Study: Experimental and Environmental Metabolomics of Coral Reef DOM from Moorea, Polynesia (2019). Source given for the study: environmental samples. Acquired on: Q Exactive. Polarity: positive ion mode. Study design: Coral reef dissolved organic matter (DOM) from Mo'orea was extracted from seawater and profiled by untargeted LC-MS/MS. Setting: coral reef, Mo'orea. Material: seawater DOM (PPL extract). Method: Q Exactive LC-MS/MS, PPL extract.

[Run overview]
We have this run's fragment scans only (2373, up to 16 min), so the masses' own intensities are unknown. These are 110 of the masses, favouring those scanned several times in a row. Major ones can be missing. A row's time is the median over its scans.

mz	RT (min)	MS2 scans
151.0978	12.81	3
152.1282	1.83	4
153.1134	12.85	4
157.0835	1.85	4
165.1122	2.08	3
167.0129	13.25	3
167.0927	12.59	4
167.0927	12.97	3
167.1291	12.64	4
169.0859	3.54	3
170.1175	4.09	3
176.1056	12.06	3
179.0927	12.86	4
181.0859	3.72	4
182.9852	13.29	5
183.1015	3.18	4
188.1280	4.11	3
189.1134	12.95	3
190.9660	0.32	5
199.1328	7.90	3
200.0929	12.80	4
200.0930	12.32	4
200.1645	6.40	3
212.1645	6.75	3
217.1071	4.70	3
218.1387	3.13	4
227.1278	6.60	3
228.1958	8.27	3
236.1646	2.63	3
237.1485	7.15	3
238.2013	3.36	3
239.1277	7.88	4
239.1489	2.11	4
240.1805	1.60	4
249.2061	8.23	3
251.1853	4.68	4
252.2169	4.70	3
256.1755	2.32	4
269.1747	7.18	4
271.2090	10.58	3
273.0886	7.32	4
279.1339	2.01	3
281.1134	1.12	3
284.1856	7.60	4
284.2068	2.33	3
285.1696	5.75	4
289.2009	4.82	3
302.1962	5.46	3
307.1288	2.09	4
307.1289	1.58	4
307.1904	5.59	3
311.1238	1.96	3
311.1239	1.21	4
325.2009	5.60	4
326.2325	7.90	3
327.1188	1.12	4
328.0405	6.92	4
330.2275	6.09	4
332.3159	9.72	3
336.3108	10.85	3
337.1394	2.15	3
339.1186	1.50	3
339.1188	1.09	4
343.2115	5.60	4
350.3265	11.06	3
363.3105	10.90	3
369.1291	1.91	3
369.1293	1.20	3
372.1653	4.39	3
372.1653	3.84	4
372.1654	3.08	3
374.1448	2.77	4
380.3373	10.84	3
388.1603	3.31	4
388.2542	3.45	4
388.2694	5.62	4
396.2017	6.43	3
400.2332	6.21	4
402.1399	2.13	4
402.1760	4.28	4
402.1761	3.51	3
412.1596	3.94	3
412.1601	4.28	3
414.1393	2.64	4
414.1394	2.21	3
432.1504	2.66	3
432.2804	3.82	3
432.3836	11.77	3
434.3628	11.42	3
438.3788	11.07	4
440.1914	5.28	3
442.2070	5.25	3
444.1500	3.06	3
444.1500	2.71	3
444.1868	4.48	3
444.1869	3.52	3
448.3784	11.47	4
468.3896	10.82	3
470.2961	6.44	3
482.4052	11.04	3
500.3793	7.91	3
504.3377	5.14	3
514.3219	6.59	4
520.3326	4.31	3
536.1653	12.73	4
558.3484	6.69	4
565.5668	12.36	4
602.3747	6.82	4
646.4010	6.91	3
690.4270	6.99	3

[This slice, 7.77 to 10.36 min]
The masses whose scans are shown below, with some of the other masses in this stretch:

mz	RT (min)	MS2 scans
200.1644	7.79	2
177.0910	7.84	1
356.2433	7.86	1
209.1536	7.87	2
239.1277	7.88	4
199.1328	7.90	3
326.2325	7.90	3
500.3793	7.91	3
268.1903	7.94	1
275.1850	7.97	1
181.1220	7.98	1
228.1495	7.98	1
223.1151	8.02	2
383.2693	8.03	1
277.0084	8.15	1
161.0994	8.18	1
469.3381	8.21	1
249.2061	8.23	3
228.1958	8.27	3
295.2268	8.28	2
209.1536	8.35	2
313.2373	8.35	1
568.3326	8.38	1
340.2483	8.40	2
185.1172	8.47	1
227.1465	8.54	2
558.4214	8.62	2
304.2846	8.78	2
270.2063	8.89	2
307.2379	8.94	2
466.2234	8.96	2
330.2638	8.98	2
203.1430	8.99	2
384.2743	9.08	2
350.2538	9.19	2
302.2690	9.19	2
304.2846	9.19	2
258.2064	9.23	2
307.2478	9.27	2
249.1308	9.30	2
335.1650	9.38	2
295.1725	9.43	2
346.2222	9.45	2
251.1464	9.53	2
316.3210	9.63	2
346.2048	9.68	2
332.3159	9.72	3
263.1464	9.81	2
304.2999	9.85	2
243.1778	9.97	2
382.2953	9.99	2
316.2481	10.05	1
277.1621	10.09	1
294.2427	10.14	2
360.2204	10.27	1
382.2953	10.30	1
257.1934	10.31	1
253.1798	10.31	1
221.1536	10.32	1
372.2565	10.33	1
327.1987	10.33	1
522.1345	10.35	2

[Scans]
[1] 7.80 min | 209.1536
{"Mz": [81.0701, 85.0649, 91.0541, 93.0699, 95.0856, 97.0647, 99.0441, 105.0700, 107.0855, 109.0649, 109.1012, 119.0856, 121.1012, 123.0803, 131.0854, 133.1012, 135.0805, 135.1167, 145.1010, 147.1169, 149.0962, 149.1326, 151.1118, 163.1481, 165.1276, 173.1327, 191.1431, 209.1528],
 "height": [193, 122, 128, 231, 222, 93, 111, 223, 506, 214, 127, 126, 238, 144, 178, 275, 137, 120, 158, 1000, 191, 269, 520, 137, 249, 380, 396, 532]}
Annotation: Composition C13H21O2+; not identified further.

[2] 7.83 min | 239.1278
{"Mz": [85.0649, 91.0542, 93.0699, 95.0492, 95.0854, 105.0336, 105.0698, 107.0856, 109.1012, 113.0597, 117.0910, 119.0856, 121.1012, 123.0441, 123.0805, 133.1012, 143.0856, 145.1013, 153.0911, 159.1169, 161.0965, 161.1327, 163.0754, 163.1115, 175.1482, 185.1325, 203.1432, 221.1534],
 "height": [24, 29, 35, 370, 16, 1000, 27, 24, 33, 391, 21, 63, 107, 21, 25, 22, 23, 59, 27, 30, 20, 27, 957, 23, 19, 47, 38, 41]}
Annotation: C13H19O4+; most likely C13H18O4 as [M+H]+. No structure assigned. Class: Benzene and substituted derivatives.

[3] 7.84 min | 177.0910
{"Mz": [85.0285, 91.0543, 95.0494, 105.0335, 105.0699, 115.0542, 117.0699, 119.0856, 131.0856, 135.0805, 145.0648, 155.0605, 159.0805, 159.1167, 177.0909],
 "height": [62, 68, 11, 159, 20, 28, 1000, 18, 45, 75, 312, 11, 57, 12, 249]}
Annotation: Composition C11H13O2+; not identified further.

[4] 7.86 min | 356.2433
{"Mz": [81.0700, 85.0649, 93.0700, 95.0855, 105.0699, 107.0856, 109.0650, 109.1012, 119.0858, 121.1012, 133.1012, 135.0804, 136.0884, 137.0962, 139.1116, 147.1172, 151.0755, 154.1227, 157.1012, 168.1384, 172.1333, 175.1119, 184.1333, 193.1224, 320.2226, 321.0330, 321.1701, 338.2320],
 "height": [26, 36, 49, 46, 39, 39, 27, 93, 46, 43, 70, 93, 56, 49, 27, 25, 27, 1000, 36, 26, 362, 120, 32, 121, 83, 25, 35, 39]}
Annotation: C19H34NO5+; most likely C19H33NO5 as [M+H]+. No structure assigned.

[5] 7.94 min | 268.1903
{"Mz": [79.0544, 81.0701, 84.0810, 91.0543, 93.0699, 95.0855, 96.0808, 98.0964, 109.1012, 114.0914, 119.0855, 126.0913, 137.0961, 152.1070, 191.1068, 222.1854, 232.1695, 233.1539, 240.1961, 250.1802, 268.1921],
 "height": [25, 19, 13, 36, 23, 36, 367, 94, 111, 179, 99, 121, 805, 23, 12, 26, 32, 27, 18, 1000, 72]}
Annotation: Composition C15H26NO3+; not identified further.
Ranked candidates for C15H25NO3 [M+H]+:
- 2-[1-[(2-oxoazepan-1-yl)methyl]cyclohexyl]acetic acid, O=C(O)CC1(CN2CCCCCC2=O)CCCCC1 (0.25)
- other (0.75)

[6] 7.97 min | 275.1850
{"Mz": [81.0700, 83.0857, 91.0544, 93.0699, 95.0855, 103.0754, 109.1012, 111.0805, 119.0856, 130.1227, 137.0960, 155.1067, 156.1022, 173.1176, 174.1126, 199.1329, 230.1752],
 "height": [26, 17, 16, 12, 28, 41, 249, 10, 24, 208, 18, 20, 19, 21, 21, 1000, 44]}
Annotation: C14H27O5+; most likely C14H26O5 as [M+H]+. No structure assigned. Class: Fatty Acyls.

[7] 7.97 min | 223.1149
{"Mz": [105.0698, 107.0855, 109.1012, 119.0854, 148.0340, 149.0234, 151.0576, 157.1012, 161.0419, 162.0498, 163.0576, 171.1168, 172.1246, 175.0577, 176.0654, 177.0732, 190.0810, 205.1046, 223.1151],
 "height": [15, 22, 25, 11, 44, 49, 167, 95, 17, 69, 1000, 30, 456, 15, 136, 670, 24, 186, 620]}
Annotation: Composition C13H19OS+; not identified further. Class: Thiophenols.

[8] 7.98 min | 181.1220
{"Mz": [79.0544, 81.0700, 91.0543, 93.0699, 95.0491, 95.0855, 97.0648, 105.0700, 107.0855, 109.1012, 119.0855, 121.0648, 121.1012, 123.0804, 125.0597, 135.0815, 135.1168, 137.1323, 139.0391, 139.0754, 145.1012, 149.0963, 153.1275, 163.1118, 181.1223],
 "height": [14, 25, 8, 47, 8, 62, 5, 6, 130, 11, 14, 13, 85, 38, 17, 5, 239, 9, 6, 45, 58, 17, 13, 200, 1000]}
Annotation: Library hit: Dihydroactinidiolide; C11H16O2; [M+H]+; CC1(C)CCCC2(C)OC(=O)C=C12. Belongs to Organoheterocyclic compounds / Benzofurans.

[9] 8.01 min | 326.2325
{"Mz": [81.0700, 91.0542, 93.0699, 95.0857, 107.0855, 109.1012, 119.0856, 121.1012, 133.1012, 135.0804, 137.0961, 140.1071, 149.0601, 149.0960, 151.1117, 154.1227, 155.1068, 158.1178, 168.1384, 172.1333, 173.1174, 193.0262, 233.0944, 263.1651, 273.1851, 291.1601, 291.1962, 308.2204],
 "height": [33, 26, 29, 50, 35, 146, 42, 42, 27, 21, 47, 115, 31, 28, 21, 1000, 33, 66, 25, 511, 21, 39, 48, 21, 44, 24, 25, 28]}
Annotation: Composition C18H32NO4+; not identified further.

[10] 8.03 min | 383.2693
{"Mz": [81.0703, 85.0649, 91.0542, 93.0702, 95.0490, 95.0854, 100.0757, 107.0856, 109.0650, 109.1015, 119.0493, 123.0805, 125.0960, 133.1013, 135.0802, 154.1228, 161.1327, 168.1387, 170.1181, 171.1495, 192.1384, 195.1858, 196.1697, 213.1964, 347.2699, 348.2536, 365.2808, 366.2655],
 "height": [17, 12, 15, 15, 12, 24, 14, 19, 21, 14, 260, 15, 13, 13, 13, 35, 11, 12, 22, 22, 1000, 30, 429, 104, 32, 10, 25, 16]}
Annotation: Composition C24H35N2O2+; not identified further. Class: Benzene and substituted derivatives.

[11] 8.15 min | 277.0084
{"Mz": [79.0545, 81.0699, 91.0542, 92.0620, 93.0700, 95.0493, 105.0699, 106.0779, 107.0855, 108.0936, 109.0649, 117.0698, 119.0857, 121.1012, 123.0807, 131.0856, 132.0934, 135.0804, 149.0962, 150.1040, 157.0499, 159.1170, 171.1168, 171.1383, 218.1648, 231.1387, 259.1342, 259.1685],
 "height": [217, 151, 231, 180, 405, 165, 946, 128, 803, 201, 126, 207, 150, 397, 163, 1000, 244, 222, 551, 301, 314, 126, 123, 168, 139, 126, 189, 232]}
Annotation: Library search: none. Formula: undetermined.

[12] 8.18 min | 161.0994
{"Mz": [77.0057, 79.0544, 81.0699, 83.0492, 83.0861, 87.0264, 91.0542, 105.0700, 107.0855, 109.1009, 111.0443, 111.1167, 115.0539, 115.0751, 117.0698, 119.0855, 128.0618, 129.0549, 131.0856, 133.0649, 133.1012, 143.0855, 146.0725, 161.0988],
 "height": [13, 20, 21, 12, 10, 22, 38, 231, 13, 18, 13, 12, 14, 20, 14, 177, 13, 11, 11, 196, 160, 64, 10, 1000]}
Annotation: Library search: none. Formula: undetermined. Fragments with one fitting formula: 111.1167 C8H15+.

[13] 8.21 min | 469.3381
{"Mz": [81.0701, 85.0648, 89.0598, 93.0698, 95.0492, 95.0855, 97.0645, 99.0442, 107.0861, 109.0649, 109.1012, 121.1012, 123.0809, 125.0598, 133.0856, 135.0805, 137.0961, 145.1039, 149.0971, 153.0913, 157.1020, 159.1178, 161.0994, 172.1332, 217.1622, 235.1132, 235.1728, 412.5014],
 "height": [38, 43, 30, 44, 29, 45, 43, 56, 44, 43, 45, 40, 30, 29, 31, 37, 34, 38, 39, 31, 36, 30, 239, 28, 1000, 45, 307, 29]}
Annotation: Tentative composition C24H53O4S2+.

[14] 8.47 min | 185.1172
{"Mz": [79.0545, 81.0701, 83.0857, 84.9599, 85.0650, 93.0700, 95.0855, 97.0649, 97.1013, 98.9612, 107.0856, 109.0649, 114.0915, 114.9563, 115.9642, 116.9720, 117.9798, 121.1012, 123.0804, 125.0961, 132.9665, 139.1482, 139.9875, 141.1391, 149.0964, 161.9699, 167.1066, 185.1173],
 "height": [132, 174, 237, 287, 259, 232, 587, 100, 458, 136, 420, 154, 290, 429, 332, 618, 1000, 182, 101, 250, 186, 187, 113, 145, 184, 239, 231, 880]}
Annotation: Composition C10H17O3+; not identified further.

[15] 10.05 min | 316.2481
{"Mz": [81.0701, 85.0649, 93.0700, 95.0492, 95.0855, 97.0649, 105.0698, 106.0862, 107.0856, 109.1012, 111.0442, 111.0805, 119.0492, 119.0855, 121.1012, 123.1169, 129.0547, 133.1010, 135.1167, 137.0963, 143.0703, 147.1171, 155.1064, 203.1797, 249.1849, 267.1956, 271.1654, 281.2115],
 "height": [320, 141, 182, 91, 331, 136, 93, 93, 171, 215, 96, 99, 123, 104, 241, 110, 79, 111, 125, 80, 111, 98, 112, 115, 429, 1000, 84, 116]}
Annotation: Composition C17H34NO4+; not identified further.

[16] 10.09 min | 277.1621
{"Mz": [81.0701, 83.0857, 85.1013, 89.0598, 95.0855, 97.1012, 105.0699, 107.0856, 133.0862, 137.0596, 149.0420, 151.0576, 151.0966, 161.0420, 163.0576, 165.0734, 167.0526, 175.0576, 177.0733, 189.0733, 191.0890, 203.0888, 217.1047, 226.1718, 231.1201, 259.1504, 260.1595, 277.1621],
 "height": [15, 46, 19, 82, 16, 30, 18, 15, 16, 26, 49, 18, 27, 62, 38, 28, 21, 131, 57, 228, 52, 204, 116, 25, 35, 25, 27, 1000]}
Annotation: Composition C17H25OS+; not identified further.

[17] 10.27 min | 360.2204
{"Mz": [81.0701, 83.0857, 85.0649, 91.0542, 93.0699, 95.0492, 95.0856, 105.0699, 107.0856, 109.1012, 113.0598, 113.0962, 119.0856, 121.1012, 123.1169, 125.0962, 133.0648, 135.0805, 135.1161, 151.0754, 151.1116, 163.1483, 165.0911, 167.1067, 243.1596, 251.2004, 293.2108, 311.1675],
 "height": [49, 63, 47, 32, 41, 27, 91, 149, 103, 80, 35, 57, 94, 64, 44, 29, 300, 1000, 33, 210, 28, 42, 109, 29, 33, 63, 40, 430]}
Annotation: Tentative composition C18H34NO4S+.

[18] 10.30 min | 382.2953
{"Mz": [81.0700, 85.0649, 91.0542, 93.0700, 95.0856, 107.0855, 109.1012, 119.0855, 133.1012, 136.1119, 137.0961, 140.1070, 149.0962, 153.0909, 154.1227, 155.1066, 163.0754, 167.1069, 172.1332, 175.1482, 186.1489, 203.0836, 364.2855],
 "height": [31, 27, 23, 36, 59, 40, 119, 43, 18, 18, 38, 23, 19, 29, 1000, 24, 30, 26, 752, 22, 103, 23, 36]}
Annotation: Composition C22H40NO4+; not identified further.

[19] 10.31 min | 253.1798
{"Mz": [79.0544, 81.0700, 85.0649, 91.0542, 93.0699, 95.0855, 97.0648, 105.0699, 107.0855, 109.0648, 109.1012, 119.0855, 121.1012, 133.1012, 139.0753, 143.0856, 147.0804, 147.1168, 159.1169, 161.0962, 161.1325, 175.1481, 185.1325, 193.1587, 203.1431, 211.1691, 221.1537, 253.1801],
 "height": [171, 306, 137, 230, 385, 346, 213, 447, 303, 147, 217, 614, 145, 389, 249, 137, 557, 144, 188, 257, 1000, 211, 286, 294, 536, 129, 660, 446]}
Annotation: Composition C15H25O3+; not identified further.

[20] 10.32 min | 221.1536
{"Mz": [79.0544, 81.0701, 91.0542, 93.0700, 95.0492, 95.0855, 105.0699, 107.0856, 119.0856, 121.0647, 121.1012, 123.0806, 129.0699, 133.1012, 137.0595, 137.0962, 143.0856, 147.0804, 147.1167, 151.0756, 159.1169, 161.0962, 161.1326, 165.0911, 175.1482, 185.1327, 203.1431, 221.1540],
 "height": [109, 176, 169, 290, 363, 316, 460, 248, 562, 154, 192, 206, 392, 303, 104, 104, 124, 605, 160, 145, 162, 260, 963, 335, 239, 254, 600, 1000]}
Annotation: Composition C14H21O2+; not identified further.

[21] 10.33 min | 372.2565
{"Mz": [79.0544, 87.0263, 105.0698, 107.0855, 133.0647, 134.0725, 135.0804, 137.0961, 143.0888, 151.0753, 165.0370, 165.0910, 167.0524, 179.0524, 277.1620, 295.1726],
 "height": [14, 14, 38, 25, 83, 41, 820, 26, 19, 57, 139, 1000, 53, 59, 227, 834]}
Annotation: Tentative composition C20H38NO3S+.

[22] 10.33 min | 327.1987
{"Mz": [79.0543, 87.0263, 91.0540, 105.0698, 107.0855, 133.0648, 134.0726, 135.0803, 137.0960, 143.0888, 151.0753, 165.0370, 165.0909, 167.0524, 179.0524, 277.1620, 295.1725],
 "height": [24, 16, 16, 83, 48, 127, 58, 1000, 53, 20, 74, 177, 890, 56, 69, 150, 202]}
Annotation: Composition C18H31O3S+; not identified further.

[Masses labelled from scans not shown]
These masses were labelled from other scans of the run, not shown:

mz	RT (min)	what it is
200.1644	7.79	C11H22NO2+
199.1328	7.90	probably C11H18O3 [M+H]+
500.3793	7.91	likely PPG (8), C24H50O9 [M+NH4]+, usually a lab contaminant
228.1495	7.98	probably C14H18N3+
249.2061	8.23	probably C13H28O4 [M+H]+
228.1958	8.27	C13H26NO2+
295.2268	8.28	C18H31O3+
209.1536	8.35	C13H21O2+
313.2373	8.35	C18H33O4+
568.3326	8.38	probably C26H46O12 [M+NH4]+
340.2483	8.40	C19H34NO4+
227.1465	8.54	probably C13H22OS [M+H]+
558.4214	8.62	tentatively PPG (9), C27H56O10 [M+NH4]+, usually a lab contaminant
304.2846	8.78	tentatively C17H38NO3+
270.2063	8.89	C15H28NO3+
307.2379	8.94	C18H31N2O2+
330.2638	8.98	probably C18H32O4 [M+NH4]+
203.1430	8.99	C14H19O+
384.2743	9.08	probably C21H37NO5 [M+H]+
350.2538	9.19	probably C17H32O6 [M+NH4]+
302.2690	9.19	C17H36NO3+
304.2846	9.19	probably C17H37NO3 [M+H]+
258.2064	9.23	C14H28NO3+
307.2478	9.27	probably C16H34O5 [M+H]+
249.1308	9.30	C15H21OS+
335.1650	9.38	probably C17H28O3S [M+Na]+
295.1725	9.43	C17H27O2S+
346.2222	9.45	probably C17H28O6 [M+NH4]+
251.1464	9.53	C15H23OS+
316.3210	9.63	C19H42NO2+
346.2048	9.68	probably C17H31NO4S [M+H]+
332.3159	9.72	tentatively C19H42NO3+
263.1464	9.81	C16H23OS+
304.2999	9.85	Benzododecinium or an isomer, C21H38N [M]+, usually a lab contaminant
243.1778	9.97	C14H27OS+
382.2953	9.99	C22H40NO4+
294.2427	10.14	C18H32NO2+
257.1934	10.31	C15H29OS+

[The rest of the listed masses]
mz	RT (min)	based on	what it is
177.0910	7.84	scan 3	C11H13O2+
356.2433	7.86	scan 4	probably C19H33NO5 [M+H]+
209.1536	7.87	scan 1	C13H21O2+
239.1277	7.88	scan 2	probably C13H18O4 [M+H]+
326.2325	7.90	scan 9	C18H32NO4+
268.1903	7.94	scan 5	C15H26NO3+
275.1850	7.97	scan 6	probably C14H26O5 [M+H]+
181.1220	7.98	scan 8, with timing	putatively Dihydroactinidiolide, C11H16O2 [M+H]+, though it may just be [M+H-H2O]+ of the molecule that gives 199.1328 (C11H18O3)
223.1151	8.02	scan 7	C13H19OS+
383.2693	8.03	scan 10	C24H35N2O2+
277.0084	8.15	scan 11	unassigned
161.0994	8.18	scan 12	unassigned
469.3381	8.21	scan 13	tentatively C24H53O4S2+
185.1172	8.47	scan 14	probably C10H17O3+
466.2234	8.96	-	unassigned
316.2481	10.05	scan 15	C17H34NO4+
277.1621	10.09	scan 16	C17H25OS+
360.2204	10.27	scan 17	tentatively C18H34NO4S+
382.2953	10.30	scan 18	C22H40NO4+
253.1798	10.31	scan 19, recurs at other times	C15H25O3+ (perhaps background, or a peak's tail)
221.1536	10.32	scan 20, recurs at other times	C14H21O2+ (perhaps background, or a peak's tail)
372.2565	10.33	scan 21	tentatively C20H38NO3S+
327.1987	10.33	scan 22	C18H31O3S+
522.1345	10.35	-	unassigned